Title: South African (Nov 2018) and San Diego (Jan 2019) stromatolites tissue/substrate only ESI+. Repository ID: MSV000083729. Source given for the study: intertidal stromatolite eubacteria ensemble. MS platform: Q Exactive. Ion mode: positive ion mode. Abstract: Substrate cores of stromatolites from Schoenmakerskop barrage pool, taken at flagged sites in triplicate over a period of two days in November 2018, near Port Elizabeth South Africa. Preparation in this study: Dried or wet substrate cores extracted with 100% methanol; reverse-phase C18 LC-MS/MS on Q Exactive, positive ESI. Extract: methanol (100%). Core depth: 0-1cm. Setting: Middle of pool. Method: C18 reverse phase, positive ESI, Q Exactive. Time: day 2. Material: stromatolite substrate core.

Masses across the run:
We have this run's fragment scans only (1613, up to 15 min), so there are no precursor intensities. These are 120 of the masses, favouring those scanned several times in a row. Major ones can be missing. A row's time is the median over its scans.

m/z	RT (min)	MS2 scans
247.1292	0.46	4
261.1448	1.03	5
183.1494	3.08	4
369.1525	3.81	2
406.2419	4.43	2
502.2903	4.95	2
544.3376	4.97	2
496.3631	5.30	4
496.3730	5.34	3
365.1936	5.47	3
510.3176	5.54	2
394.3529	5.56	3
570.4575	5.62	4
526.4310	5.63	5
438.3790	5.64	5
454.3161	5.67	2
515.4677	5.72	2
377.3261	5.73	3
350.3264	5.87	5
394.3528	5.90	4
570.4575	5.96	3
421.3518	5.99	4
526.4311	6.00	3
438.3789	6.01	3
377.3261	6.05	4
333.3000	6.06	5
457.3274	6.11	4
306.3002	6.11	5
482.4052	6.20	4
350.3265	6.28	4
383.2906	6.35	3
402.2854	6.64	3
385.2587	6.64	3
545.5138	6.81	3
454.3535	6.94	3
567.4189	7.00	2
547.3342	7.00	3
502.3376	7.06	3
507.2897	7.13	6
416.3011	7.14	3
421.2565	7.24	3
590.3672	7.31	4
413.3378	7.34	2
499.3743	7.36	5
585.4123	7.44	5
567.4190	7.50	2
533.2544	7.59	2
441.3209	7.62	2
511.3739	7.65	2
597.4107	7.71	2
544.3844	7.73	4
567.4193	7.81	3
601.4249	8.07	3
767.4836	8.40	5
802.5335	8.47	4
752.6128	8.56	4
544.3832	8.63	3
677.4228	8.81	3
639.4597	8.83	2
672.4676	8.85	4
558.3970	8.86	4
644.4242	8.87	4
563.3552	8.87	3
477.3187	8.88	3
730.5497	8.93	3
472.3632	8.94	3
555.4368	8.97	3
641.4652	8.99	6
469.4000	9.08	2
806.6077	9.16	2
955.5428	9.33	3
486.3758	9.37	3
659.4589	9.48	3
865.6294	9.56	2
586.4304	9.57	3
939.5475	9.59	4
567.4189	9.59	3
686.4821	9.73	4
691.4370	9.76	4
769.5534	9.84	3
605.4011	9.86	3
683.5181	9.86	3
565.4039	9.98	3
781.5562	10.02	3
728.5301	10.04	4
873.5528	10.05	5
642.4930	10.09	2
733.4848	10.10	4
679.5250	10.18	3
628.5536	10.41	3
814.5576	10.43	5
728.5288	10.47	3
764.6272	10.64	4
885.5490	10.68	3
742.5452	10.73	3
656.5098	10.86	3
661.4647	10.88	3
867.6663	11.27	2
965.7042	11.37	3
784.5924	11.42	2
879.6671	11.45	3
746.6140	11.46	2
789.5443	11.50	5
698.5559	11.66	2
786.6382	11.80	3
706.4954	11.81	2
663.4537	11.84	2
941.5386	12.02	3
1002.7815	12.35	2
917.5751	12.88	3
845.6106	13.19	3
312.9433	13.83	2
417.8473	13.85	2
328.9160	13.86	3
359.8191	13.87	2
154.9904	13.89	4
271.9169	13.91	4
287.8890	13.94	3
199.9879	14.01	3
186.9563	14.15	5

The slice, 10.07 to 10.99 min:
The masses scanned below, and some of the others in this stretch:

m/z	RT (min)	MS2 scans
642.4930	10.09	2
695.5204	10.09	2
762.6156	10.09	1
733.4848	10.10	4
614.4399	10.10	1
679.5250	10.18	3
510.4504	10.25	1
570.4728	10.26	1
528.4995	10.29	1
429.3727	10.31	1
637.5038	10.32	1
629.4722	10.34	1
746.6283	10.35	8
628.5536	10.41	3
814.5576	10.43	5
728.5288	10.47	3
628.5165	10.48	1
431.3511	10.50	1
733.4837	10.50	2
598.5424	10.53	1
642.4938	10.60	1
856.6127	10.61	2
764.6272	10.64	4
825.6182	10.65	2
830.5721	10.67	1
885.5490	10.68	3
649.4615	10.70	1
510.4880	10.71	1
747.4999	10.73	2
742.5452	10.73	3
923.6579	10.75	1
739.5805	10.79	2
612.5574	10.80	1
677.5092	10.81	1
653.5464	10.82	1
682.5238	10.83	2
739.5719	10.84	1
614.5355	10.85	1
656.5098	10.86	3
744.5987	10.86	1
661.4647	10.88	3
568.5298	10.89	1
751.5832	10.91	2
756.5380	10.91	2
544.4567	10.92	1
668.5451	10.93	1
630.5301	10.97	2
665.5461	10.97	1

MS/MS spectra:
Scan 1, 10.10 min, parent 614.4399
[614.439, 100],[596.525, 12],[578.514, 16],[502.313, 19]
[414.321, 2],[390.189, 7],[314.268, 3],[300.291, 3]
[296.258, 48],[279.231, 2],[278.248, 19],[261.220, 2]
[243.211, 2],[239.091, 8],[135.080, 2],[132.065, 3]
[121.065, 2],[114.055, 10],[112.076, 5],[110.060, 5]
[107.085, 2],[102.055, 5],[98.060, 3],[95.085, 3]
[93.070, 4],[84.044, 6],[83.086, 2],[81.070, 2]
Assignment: Low-mass fragments fit 132.065 C5H10NO3+, 114.055 C5H8NO2+, 102.055 C4H8NO2+, 95.085 C7H11+, 93.070 C7H9+, 84.044 C4H6NO+. Candidate ion formulas, none certain: C37H60NO6+ 0.16. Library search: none.

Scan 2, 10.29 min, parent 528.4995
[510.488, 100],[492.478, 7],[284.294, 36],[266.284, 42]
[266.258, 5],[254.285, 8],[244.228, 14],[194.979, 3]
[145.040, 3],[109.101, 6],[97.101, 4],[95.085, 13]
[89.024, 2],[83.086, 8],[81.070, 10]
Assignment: Ion C32H66NO4+, likely [M+H]+ of C32H65NO4; structure open. Likely class: Sphingolipids.
Peak formulas, by exact mass: 81.070: C6H9+; 83.086: C6H11+; 95.085: C7H11+; 109.101: C8H13+; 244.228: C14H30NO2+; 254.285: C17H36N+; 266.284: C18H36N+; 284.294: C18H38NO+; 492.478: C32H62NO2+ (2 H2O lost); 510.488: C32H64NO3+ (H2O lost)

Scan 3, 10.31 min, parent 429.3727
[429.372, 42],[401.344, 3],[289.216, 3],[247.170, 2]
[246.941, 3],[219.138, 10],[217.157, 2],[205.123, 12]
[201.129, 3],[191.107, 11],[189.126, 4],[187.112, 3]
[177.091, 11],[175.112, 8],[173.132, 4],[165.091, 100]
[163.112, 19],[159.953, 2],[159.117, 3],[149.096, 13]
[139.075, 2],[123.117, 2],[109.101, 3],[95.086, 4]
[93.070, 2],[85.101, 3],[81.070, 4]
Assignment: Ion formula C29H49O2+; adduct and structure open. Likely class: Prenol lipids.
Peak formulas, by exact mass: 95.086: C7H11+; 149.096: C10H13O+; 163.112: C11H15O+; 165.091: C10H13O2+; 175.112: C12H15O+; 177.091: C11H13O2+; 191.107: C12H15O2+; 205.123: C13H17O2+; 219.138: C14H19O2+; 429.372: C29H49O2+ (precursor)
Candidates for C29H48O2 [M+H]+, with the chance of each: 0.26 Cc1c(C)c2c(c(C)c1O)CCC(C)(C=CCC(C)CCCC(C)CCCC(C)C)O2; 0.74 none of these

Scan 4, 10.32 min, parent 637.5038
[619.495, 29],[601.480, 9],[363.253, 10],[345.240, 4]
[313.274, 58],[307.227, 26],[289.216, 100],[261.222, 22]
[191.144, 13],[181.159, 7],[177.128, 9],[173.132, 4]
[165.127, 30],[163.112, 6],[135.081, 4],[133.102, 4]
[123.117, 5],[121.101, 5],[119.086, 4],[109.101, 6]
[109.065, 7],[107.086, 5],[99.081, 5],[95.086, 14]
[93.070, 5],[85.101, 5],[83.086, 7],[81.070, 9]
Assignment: Best ion formula, uncertain: C38H69O7+.
Peak formulas, by exact mass: 81.070: C6H9+; 83.086: C6H11+; 85.101: C6H13+; 93.070: C7H9+; 95.086: C7H11+; 99.081: C6H11O+; 107.086: C8H11+; 109.065: C7H9O+; 109.101: C8H13+; 119.086: C9H11+; 121.101: C9H13+; 123.117: C9H15+; 133.102: C10H13+; 163.112: C11H15O+; 165.127: C11H17O+; 173.132: C13H17+; 177.128: C12H17O+; 181.159: C12H21O+; 191.144: C13H19O+; 261.222: C18H29O+; 289.216: C19H29O2+; 307.227: C19H31O3+; 313.274: C19H37O3+; 345.240: C22H33O3+; 363.253: C22H35O4+; 601.480: C38H65O5+ (2 H2O lost); 619.495: C38H67O6+ (H2O lost)

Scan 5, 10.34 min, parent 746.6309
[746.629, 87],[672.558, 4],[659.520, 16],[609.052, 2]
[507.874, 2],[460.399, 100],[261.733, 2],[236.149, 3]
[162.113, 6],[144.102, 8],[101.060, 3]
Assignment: Candidate ion formulas, none certain: C46H84NO6+ 0.72. Under C46H84NO6+: assigned product ions: 460.399 C26H54NO5+, 162.113 C7H16NO3+. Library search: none.

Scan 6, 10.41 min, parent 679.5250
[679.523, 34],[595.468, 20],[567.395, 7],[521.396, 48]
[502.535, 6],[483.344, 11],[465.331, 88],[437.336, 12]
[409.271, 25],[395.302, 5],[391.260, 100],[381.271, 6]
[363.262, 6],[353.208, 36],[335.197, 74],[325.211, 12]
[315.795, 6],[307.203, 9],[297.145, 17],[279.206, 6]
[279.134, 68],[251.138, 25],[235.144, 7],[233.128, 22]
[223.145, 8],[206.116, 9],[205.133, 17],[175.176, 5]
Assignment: Candidate ion formulas, none certain: C39H71N2O7+ 0.23. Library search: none.

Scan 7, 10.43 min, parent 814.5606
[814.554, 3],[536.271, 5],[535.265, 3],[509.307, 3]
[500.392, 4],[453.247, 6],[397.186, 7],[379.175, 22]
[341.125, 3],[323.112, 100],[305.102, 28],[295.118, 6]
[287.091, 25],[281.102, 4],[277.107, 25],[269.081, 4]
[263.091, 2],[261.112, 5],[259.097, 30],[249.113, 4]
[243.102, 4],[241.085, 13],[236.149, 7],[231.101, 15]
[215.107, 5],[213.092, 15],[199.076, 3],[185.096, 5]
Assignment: Ion formula C44H81NO10P+; adduct and structure open.
Peak formulas, by exact mass: 185.096: C13H13O+; 213.092: C14H13O2+; 215.107: C14H15O2+; 231.101: C14H15O3+; 236.149: C10H22NO5+; 241.085: C15H13O3+; 243.102: C15H15O3+; 249.113: C14H17O4+; 259.097: C15H15O4+; 261.112: C15H17O4+; 277.107: C15H17O5+; 287.091: C16H15O5+; 295.118: C15H19O6+; 305.102: C16H17O6+; 323.112: C16H19O7+; 379.175: C20H27O7+; 500.392: C28H54NO6+; 814.554: C44H81NO10P+ (precursor)

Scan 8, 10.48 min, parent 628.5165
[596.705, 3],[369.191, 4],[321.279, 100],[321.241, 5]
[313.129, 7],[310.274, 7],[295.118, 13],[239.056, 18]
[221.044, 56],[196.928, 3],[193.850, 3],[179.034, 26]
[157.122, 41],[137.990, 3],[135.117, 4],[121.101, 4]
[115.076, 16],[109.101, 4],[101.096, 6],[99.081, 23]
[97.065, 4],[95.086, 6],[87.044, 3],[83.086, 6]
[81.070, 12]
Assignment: Low-mass fragments fit 157.122 C9H17O2+, 115.076 C6H11O2+, 95.086 C7H11+, 83.086 C6H11+, 81.070 C6H9+. No formula scored well. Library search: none.

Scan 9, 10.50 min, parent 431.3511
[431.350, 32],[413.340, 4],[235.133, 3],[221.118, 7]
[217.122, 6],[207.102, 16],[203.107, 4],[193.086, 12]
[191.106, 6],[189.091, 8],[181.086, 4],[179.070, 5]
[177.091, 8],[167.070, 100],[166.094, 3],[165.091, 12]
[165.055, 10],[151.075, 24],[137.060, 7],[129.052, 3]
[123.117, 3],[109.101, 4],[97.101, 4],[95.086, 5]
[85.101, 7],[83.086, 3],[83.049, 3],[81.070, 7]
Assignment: Ion formula C28H47O3+; adduct and structure open.
Peak formulas, by exact mass: 81.070: C6H9+; 85.101: C6H13+; 95.086: C7H11+; 137.060: C8H9O2+; 151.075: C9H11O2+; 165.055: C9H9O3+; 165.091: C10H13O2+; 167.070: C9H11O3+; 177.091: C11H13O2+; 179.070: C10H11O3+; 181.086: C10H13O3+; 189.091: C12H13O2+; 191.106: C12H15O2+; 193.086: C11H13O3+; 203.107: C13H15O2+; 207.102: C12H15O3+; 217.122: C14H17O2+; 221.118: C13H17O3+; 413.340: C28H45O2+ (H2O lost); 431.350: C28H47O3+ (precursor)

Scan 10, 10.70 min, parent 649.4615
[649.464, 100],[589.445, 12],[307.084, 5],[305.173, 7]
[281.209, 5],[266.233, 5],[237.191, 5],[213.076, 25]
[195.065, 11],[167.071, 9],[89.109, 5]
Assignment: Ion C36H66NaO8+, likely [M+Na]+ of C36H66O8; structure open. This scan alone may not settle the call.
Peak formulas, by exact mass: 167.071: C9H11O3+; 195.065: C10H11O4+; 213.076: C10H13O5+; 281.209: C15H30NaO3+; 649.464: C36H66NaO8+ (precursor)

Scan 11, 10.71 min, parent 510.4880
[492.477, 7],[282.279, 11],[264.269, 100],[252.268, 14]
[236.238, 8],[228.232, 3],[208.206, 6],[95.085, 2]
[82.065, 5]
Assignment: Level 3: Cer 18:1;O2/14:0 | C32H63NO3 | [M+H]+.
Peak formulas, by exact mass: 82.065: C5H8N+; 208.206: C14H26N+; 236.238: C16H30N+; 252.268: C17H34N+; 264.269: C18H34N+; 282.279: C18H36NO+; 492.477: C32H62NO2+ (H2O lost)

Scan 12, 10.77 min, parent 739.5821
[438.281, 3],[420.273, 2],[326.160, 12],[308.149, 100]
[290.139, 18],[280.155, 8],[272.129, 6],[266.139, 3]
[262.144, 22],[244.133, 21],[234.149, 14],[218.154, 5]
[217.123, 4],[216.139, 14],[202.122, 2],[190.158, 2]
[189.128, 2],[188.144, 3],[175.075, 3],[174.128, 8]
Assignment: Low-mass fragments fit 174.128 C12H16N+. Candidate ion formulas, none certain: C42H79N2O8+ 0.27. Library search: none.

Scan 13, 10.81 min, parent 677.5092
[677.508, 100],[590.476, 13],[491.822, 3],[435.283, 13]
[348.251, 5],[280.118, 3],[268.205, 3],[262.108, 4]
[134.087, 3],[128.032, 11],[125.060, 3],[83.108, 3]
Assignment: Ion C37H70N2NaO7+, likely [M+Na]+ of C37H70N2O7; structure open.
Peak formulas, by exact mass: 125.060: C7H9O2+; 128.032: C3H7NNaO3+; 262.108: C14H16NO4+; 280.118: C14H18NO5+; 348.251: C19H35NNaO3+; 435.283: C22H40N2NaO5+; 677.508: C37H70N2NaO7+ (precursor)
Candidates for C37H70N2O7 [M+Na]+, with the chance of each: 0.50 CC(C)CCCCCCCCCCCC(=O)OC(CCCCCCCCCCCC(C)C)CC(=O)NCC(=O)NC(CO)C(=O)O; 0.11 NAGlySer 15:0/17:0, CCCCCCCCCCCCCCC(=O)OC(CCCCCCCC)CCCCCCCC(=O)NCC(=O)NC(CO)C(=O)O; 0.04 CCCC(C)CCCCCCCCCC(CC(=O)NCC(=O)NC(CO)C(=O)O)OC(=O)CCCCCCCCCCCC(C)C; 0.35 none of these

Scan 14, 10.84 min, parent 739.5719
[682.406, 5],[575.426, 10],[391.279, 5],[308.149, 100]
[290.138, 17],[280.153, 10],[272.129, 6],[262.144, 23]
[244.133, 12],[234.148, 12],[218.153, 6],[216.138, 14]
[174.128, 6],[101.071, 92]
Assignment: Low-mass fragments fit 174.128 C12H16N+, 101.071 C4H9N2O+. No formula scored well. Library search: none.

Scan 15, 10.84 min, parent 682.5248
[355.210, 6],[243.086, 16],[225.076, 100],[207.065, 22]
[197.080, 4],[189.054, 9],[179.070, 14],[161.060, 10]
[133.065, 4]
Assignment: Best ion formula, uncertain: C37H73NNaO8+. This ion alone may not settle the call.
Peak formulas, by exact mass: 133.065: C9H9O+; 161.060: C10H9O2+; 179.070: C10H11O3+; 189.054: C11H9O3+; 207.065: C11H11O4+; 225.076: C11H13O5+; 243.086: C11H15O6+

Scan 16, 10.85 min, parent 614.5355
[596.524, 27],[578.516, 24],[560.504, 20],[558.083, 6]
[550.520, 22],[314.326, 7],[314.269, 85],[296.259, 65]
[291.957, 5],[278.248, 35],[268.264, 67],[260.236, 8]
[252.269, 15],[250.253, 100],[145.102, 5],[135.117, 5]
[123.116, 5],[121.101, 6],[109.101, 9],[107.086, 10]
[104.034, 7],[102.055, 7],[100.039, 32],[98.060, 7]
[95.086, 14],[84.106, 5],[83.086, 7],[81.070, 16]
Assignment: Ion formula C36H72NO6+; adduct and structure open.
Peak formulas, by exact mass: 81.070: C6H9+; 83.086: C6H11+; 95.086: C7H11+; 98.060: C5H8NO+; 100.039: C4H6NO2+; 102.055: C4H8NO2+; 104.034: C3H6NO3+; 107.086: C8H11+; 109.101: C8H13+; 121.101: C9H13+; 123.116: C9H15+; 135.117: C10H15+; 250.253: C17H32N+; 252.269: C17H34N+; 260.236: C18H30N+; 268.264: C17H34NO+; 278.248: C18H32NO+; 296.259: C18H34NO2+; 314.269: C18H36NO3+; 550.520: C35H68NO3+ (CH2O2 + H2O lost); 560.504: C36H66NO3+ (3 H2O lost); 578.516: C36H68NO4+ (2 H2O lost); 596.524: C36H70NO5+ (H2O lost)

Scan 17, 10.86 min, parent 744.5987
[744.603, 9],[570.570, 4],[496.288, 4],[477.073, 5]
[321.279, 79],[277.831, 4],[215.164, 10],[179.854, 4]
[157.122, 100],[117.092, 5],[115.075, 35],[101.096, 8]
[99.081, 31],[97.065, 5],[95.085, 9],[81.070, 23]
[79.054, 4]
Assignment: Candidate ion formulas, none certain: C42H82NO9+ 0.84. The first would be C42H81NO9 as [M+H]+. Under C42H82NO9+: assigned ions: 321.279 C21H37O2+, 215.164 C12H23O3+, 157.122 C9H17O2+, 117.092 C6H13O2+, 115.075 C6H11O2+, 101.096 C6H13O+, 99.081 C6H11O+, 97.065 C6H9O+, 95.085 C7H11+, 81.070 C6H9+, 79.054 C6H7+. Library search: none.

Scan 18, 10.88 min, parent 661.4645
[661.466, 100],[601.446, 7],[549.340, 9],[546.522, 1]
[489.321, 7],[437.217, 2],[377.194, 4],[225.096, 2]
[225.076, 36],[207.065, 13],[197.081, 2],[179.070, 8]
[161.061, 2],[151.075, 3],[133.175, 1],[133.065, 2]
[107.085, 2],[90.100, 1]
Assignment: Ion C37H66NaO8+, likely [M+Na]+ of C37H66O8; structure open. This ion alone may not settle the call.
Peak formulas, by exact mass: 107.085: C8H11+; 133.065: C9H9O+; 151.075: C9H11O2+; 179.070: C10H11O3+; 197.081: C10H13O4+; 207.065: C11H11O4+; 225.076: C11H13O5+; 225.096: C8H17O7+; 377.194: C19H30NaO6+; 437.217: C21H34NaO8+; 489.321: C27H46NaO6+; 549.340: C29H50NaO8+; 661.466: C37H66NaO8+ (precursor)

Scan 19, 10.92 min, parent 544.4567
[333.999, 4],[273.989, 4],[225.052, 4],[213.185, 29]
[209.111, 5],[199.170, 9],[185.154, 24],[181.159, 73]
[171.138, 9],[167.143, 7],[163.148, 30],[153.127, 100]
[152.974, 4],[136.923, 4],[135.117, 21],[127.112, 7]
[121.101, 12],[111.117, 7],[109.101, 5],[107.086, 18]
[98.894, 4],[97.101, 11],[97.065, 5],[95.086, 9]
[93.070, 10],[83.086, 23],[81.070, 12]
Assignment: Ion C31H62NO6+, likely [M+NH4]+ of C31H58O6; structure open.
Peak formulas, by exact mass: 81.070: C6H9+; 83.086: C6H11+; 93.070: C7H9+; 95.086: C7H11+; 97.065: C6H9O+; 97.101: C7H13+; 107.086: C8H11+; 109.101: C8H13+; 111.117: C8H15+; 121.101: C9H13+; 127.112: C8H15O+; 135.117: C10H15+; 153.127: C10H17O+; 163.148: C12H19+; 167.143: C11H19O+; 171.138: C10H19O2+; 181.159: C12H21O+; 185.154: C11H21O2+; 199.170: C12H23O2+; 213.185: C13H25O2+

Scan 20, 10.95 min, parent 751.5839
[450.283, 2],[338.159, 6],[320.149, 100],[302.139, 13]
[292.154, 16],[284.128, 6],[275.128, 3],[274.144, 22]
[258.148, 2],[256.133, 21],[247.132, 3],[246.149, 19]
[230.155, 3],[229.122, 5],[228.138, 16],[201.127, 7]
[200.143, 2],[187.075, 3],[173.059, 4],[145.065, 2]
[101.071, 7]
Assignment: Low-mass fragments fit 101.071 C4H9N2O+. Candidate ion formulas, none certain: C43H79N2O8+ 0.21. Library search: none.

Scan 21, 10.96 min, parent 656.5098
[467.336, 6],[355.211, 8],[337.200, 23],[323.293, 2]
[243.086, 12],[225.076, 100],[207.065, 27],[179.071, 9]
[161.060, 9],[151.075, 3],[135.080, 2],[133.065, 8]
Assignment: Comes out with scan 18, and the two masses fit one molecule, C37H66O8, as [M+Na]+ there and [M+NH4]+ here. The ion is then C37H70NO8+.
Peak formulas, by exact mass: 133.065: C9H9O+; 161.060: C10H9O2+; 179.071: C10H11O3+; 207.065: C11H11O4+; 225.076: C11H13O5+; 243.086: C11H15O6+; 337.200: C19H29O5+; 355.211: C19H31O6+; 467.336: C27H47O6+

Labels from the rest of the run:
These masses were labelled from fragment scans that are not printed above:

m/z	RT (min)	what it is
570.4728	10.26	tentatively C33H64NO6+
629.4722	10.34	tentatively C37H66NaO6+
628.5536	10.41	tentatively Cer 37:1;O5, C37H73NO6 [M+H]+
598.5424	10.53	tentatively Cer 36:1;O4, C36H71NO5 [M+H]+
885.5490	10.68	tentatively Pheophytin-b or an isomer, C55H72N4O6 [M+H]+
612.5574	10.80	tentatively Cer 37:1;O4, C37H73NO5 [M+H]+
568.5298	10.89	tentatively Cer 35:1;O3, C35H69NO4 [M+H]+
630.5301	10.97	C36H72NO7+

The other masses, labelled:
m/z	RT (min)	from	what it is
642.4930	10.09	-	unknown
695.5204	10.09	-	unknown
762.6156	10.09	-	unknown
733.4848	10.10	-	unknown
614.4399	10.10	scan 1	unknown
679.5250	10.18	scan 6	unknown
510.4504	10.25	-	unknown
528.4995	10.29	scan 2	probably C32H65NO4 [M+H]+
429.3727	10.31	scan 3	C29H49O2+
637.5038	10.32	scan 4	tentatively C38H69O7+
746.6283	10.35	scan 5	unknown
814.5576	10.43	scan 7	C44H81NO10P+
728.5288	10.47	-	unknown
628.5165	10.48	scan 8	unknown
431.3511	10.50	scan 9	C28H47O3+
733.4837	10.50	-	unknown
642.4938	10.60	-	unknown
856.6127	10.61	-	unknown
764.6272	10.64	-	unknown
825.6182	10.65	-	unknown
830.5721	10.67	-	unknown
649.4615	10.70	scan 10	probably C36H66O8 [M+Na]+
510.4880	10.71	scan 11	Cer 18:1;O2/14:0, C32H63NO3 [M+H]+
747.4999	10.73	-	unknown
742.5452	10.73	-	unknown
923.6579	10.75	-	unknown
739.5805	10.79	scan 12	unknown
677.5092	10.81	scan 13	probably C37H70N2O7 [M+Na]+
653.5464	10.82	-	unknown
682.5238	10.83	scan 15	tentatively C37H73NNaO8+
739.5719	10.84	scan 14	unknown
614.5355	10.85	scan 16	C36H72NO6+
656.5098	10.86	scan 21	probably C37H66O8 [M+NH4]+
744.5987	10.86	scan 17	unknown
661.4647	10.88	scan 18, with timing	probably [M+Na]+ of the molecule that gives 656.5098 (C37H66O8)
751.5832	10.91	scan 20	unknown
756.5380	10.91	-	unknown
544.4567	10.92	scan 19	probably C31H58O6 [M+NH4]+
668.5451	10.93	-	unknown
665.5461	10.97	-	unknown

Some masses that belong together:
- At 10.86 min, 2 masses probably come from one molecule, C37H66O8: 656.5098 [M+NH4]+ and 661.4647 [M+Na]+.